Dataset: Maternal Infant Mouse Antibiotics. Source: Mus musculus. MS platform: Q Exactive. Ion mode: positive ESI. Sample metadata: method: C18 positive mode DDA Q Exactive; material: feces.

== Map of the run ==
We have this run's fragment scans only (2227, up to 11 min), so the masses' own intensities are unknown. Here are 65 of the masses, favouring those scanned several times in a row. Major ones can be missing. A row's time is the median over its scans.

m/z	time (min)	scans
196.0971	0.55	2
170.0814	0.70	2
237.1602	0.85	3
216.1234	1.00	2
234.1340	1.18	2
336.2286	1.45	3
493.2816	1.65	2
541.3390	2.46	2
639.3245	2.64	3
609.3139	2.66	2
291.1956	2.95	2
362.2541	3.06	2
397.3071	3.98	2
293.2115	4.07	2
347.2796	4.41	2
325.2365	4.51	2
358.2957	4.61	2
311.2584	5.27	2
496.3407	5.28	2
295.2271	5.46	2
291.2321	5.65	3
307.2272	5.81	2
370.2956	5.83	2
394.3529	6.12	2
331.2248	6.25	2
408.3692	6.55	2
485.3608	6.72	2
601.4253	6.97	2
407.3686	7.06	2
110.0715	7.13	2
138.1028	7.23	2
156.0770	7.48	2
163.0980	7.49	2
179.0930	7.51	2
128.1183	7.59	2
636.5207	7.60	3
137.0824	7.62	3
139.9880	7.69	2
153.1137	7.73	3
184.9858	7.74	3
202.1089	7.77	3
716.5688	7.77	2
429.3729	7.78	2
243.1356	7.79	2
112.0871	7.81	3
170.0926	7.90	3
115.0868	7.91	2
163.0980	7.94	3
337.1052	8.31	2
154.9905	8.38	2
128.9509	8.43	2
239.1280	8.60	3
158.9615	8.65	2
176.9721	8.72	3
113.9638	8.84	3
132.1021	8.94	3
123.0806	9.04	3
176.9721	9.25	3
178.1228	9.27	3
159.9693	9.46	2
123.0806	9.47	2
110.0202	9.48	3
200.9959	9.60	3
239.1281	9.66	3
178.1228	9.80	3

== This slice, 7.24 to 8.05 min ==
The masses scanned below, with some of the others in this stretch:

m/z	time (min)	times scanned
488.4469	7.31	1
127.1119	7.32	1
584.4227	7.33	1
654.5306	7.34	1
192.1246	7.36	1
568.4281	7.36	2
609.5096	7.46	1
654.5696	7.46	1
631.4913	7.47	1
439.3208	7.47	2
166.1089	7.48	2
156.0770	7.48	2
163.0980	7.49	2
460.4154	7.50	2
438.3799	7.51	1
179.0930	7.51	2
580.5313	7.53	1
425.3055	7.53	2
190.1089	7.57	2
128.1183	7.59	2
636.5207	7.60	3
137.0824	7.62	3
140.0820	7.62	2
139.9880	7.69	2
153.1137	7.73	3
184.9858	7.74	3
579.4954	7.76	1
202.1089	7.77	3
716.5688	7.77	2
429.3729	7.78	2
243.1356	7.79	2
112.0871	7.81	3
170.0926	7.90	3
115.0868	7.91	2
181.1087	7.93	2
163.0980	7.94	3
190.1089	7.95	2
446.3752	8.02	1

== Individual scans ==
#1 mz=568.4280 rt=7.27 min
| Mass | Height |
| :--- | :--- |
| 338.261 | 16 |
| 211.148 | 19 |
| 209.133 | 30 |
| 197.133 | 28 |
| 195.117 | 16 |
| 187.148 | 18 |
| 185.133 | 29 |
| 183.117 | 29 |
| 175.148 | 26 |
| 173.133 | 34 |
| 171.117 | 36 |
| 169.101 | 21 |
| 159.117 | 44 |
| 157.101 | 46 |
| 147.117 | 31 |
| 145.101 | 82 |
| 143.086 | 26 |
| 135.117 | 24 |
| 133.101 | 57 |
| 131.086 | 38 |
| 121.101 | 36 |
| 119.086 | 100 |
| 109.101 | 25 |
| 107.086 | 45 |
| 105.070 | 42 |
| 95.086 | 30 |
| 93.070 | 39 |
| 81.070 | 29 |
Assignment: Best ion formula, uncertain: C36H59NO2P+. Another ion of the same compound would help confirm this.

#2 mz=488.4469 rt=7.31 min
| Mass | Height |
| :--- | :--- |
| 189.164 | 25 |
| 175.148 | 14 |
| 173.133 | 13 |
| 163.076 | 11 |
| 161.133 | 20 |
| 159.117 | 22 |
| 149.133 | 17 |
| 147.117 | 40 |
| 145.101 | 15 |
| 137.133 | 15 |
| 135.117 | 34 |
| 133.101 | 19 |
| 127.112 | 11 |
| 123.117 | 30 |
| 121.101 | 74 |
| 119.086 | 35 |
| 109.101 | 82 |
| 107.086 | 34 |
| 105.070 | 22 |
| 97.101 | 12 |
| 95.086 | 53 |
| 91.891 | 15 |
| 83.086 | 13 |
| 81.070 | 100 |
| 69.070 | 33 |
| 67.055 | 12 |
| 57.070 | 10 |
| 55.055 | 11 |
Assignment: The ion is C32H58NO2+.
Peak formulas, by exact mass: 55.055: C4H7+; 57.070: C4H9+; 67.055: C5H7+; 69.070: C5H9+; 81.070: C6H9+; 83.086: C6H11+; 95.086: C7H11+; 97.101: C7H13+; 105.070: C8H9+; 107.086: C8H11+; 109.101: C8H13+; 119.086: C9H11+; 123.117: C9H15+; 127.112: C8H15O+; 137.133: C10H17+; 145.101: C11H13+; 147.117: C11H15+; 149.133: C11H17+; 159.117: C12H15+; 161.133: C12H17+; 163.076: C10H11O2+; 173.133: C13H17+; 175.148: C13H19+; 189.164: C14H21+

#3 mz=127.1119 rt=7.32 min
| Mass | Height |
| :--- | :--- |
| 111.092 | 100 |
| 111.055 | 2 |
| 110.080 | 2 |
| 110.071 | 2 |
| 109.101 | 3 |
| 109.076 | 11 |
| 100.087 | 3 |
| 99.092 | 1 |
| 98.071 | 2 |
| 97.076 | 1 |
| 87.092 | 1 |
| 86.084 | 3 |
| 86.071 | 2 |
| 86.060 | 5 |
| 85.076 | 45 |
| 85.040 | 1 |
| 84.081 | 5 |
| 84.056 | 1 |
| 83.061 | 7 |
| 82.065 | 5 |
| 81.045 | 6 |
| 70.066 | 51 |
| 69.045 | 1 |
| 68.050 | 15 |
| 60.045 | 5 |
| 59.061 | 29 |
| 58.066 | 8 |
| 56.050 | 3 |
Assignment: Low-mass fragments fit 111.092 C6H11N2+, 85.076 C4H9N2+, 84.081 C5H10N+, 83.061 C4H7N2+, 70.066 C4H8N+, 68.050 C4H6N+, 59.061 C2H7N2+. No formula scored well. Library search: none.

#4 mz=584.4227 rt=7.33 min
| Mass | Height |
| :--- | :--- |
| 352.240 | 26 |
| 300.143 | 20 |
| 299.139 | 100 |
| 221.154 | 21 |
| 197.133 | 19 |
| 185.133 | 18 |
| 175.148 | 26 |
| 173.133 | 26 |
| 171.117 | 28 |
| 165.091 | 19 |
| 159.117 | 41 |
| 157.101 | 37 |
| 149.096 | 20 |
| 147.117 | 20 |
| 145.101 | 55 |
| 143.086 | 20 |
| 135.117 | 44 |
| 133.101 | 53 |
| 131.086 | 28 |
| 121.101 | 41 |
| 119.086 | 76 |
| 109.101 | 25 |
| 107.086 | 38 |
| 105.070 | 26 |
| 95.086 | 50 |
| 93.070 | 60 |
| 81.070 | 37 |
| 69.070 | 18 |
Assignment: Low-mass fragments fit 173.133 C13H17+, 171.117 C13H15+, 165.091 C10H13O2+, 159.117 C12H15+, 157.101 C12H13+, 149.096 C10H13O+, 147.117 C11H15+, 145.101 C11H13+, 143.086 C11H11+, 131.086 C10H11+, 119.086 C9H11+, 109.101 C8H13+, 107.086 C8H11+, 105.070 C8H9+, 95.086 C7H11+, 93.070 C7H9+, 81.070 C6H9+, 69.070 C5H9+. No formula scored well. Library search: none.

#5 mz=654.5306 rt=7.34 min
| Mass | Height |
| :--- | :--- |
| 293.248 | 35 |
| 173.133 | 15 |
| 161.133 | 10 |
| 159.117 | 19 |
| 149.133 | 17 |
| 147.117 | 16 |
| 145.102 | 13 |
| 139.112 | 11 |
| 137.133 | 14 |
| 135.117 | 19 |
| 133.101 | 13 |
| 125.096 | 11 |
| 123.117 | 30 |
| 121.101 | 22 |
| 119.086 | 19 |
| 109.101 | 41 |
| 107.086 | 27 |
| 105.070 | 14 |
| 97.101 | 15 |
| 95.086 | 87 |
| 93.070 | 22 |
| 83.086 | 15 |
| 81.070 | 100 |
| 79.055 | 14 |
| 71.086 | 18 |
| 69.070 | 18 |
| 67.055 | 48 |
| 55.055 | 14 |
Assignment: C38H72NO7+; most likely C38H68O7 as [M+NH4]+. No structure assigned.
Peak formulas, by exact mass: 55.055: C4H7+; 67.055: C5H7+; 69.070: C5H9+; 71.086: C5H11+; 79.055: C6H7+; 81.070: C6H9+; 83.086: C6H11+; 93.070: C7H9+; 95.086: C7H11+; 97.101: C7H13+; 105.070: C8H9+; 107.086: C8H11+; 109.101: C8H13+; 119.086: C9H11+; 123.117: C9H15+; 125.096: C8H13O+; 137.133: C10H17+; 139.112: C9H15O+; 145.102: C11H13+; 147.117: C11H15+; 149.133: C11H17+; 159.117: C12H15+; 161.133: C12H17+; 173.133: C13H17+; 293.248: C19H33O2+

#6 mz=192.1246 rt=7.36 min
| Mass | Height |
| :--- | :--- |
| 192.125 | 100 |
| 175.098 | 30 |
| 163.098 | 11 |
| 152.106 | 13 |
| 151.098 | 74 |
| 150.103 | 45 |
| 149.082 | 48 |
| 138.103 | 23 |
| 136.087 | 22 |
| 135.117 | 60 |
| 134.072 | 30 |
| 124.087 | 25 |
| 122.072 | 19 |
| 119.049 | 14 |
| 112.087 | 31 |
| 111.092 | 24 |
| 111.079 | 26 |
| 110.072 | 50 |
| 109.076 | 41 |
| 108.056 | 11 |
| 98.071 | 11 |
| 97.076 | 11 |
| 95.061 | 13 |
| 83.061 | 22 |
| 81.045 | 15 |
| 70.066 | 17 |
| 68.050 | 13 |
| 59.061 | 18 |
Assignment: Best ion formula, uncertain: C9H14N5+.
Peak formulas, by exact mass: 59.061: C2H7N2+; 68.050: C4H6N+; 70.066: C4H8N+; 81.045: C4H5N2+; 83.061: C4H7N2+; 95.061: C5H7N2+; 97.076: C5H9N2+; 98.071: C4H8N3+; 108.056: C5H6N3+; 109.076: C6H9N2+; 110.072: C5H8N3+; 111.092: C6H11N2+; 112.087: C5H10N3+; 122.072: C6H8N3+; 124.087: C6H10N3+; 134.072: C7H8N3+; 136.087: C7H10N3+; 138.103: C7H12N3+; 149.082: C7H9N4+; 150.103: C8H12N3+; 151.098: C7H11N4+; 163.098: C8H11N4+; 175.098: C9H11N4+; 192.125: precursor

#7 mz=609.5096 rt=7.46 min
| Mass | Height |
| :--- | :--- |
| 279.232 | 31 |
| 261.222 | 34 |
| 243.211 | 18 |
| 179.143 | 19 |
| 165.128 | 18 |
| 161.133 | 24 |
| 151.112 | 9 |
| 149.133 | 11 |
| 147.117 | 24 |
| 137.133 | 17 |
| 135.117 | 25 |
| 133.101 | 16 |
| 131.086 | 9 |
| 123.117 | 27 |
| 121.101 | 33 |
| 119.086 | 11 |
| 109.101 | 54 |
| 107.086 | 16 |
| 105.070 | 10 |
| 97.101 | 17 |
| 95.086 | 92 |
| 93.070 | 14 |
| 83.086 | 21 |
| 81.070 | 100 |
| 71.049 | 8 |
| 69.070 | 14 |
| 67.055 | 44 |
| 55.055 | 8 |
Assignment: Best ion formula, uncertain: C37H69O6+.
Peak formulas, by exact mass: 55.055: C4H7+; 67.055: C5H7+; 69.070: C5H9+; 71.049: C4H7O+; 81.070: C6H9+; 83.086: C6H11+; 93.070: C7H9+; 95.086: C7H11+; 97.101: C7H13+; 105.070: C8H9+; 107.086: C8H11+; 109.101: C8H13+; 119.086: C9H11+; 123.117: C9H15+; 131.086: C10H11+; 137.133: C10H17+; 147.117: C11H15+; 149.133: C11H17+; 151.112: C10H15O+; 161.133: C12H17+; 165.128: C11H17O+; 179.143: C12H19O+; 243.211: C18H27+; 261.222: C18H29O+; 279.232: C18H31O2+

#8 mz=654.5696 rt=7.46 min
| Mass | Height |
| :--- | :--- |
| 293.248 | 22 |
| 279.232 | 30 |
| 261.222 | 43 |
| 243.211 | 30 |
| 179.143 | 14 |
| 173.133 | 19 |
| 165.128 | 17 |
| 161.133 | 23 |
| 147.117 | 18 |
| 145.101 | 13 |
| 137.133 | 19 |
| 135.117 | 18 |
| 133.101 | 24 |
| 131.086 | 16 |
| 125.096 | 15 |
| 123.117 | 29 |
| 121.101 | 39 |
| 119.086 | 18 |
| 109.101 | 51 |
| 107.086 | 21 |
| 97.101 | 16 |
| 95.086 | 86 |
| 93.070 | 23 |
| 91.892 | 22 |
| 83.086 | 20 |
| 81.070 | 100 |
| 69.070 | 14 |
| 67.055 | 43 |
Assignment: Best ion formula, uncertain: C39H76NO6+. This scan alone may not settle the call.
Peak formulas, by exact mass: 67.055: C5H7+; 69.070: C5H9+; 81.070: C6H9+; 83.086: C6H11+; 93.070: C7H9+; 95.086: C7H11+; 97.101: C7H13+; 107.086: C8H11+; 109.101: C8H13+; 119.086: C9H11+; 123.117: C9H15+; 125.096: C8H13O+; 131.086: C10H11+; 137.133: C10H17+; 145.101: C11H13+; 147.117: C11H15+; 161.133: C12H17+; 165.128: C11H17O+; 173.133: C13H17+; 179.143: C12H19O+; 243.211: C18H27+; 261.222: C18H29O+; 279.232: C18H31O2+; 293.248: C19H33O2+

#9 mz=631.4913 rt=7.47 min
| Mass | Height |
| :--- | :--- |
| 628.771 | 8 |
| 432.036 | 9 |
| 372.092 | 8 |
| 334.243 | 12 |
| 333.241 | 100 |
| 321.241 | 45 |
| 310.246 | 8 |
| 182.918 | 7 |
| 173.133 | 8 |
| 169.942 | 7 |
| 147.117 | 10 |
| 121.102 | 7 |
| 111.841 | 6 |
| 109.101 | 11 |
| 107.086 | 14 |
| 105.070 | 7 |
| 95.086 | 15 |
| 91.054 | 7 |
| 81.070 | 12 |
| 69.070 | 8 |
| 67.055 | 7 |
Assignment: Best ion formula, uncertain: C37H68NaO6+. This scan alone may not settle the call.
Peak formulas, by exact mass: 67.055: C5H7+; 69.070: C5H9+; 81.070: C6H9+; 91.054: C7H7+; 95.086: C7H11+; 105.070: C8H9+; 107.086: C8H11+; 109.101: C8H13+; 147.117: C11H15+; 173.133: C13H17+; 321.241: C18H34NaO3+; 333.241: C19H34NaO3+

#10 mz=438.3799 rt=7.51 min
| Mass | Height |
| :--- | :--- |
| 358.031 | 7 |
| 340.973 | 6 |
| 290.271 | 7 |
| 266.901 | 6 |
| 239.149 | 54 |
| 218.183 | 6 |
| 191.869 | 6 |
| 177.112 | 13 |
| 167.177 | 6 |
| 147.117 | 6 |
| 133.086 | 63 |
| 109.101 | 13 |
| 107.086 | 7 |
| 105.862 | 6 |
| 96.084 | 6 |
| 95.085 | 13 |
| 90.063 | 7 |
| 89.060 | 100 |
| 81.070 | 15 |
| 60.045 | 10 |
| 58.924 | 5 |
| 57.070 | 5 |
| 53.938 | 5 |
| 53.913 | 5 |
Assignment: C23H52NO6+; most likely C23H48O6 as [M+NH4]+. No structure assigned. Likely class: Organooxygen compounds.
Possible structures for C23H48O6 [M+NH4]+ (probability): 13% 2-[2-[2-[2-(2-tridecoxyethoxy)ethoxy]ethoxy]ethoxy]ethanol, CCCCCCCCCCCCCOCCOCCOCCOCCOCCO; 8% CCCCCCCCCCCC(C)OCCOCCOCCOCCOCCO (in silico); 3% CCCCCCCC(CCCCC)OCCOCCOCCOCCOCCO; 76% not listed
Peak formulas, by exact mass: 57.070: C4H9+; 81.070: C6H9+; 95.085: C7H11+; 107.086: C8H11+; 109.101: C8H13+; 147.117: C11H15+; 239.149: C10H23O6+

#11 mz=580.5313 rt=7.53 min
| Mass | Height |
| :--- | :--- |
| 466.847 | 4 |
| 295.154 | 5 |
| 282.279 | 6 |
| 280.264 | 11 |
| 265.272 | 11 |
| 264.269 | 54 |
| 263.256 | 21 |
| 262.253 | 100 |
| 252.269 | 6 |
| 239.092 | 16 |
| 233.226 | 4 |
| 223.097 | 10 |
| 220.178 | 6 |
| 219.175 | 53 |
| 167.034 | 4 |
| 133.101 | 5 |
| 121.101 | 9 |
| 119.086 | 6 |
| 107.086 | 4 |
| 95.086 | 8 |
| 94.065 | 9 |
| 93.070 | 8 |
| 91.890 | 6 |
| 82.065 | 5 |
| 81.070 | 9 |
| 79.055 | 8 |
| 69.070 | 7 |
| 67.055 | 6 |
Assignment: C36H70NO4+; most likely C36H69NO4 as [M+H]+. No structure assigned. This scan alone may not settle the call.
Peak formulas, by exact mass: 67.055: C5H7+; 69.070: C5H9+; 79.055: C6H7+; 81.070: C6H9+; 82.065: C5H8N+; 93.070: C7H9+; 94.065: C6H8N+; 95.086: C7H11+; 107.086: C8H11+; 119.086: C9H11+; 219.175: C15H23O+; 233.226: C17H29+; 252.269: C17H34N+; 262.253: C18H32N+; 264.269: C18H34N+; 280.264: C18H34NO+; 282.279: C18H36NO+

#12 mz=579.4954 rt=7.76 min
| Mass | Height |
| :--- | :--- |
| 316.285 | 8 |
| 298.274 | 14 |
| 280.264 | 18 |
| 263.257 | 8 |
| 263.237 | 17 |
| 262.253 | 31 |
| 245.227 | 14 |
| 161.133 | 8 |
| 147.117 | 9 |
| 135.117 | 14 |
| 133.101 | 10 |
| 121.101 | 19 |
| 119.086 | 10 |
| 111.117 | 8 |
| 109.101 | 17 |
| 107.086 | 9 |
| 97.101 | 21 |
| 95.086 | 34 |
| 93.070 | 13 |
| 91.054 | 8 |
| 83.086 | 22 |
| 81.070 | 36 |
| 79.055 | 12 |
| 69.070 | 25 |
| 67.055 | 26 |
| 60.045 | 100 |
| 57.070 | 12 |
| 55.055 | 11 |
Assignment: Low-mass fragments fit 161.133 C12H17+, 147.117 C11H15+, 119.086 C9H11+, 111.117 C8H15+, 109.101 C8H13+, 107.086 C8H11+, 97.101 C7H13+, 95.086 C7H11+, 93.070 C7H9+, 91.054 C7H7+, 83.086 C6H11+, 81.070 C6H9+, 79.055 C6H7+, 69.070 C5H9+, 67.055 C5H7+, 60.045 C2H6NO+, 57.070 C4H9+. Ranked ion formulas (unconfirmed): C31H67N2O7+, score 0.10. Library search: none.

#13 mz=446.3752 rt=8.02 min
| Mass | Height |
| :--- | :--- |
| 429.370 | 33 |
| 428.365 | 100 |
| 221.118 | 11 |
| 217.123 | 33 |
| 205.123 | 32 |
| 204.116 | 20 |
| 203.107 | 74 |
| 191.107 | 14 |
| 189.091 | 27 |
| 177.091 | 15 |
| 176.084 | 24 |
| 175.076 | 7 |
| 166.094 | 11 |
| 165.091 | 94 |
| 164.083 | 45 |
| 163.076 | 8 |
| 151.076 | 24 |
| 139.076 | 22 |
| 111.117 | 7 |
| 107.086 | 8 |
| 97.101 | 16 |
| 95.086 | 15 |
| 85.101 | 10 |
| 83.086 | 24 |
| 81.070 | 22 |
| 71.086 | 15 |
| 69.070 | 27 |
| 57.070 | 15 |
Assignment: Neutral losses: H2O to 428.365. Low-mass fragments fit 165.091 C10H13O2+, 151.076 C9H11O2+, 139.076 C8H11O2+, 111.117 C8H15+, 107.086 C8H11+, 97.101 C7H13+, 95.086 C7H11+, 85.101 C6H13+, 83.086 C6H11+, 81.070 C6H9+, 71.086 C5H11+, 69.070 C5H9+, 57.070 C4H9+. Ranked ion formulas (unconfirmed): C27H48N3O2+, score 0.38. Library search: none.

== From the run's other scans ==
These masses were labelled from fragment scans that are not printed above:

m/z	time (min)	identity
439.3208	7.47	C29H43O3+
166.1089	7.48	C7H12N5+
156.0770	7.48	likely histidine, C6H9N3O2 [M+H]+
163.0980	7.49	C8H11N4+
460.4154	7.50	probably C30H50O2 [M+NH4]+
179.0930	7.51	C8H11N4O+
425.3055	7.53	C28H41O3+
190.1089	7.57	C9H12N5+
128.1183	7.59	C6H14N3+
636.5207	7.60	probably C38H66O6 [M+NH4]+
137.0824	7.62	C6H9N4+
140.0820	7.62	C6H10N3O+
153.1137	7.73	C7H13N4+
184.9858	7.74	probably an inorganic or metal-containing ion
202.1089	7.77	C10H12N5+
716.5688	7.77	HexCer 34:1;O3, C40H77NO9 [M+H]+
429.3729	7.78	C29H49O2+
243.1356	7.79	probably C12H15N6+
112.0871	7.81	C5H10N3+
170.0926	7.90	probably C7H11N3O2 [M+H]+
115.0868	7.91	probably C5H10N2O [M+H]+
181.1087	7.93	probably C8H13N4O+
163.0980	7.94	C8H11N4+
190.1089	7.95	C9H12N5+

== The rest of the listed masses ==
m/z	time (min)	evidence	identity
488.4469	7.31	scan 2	C32H58NO2+
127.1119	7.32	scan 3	no label
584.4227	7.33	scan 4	no label
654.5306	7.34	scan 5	probably C38H68O7 [M+NH4]+
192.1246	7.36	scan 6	tentatively C9H14N5+
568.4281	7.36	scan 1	tentatively C36H59NO2P+
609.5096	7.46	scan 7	tentatively C37H69O6+
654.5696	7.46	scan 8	tentatively C39H76NO6+
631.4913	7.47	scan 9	tentatively C37H68NaO6+
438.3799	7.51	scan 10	probably C23H48O6 [M+NH4]+
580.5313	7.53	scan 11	probably C36H69NO4 [M+H]+
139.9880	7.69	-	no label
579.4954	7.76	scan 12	no label
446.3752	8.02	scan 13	no label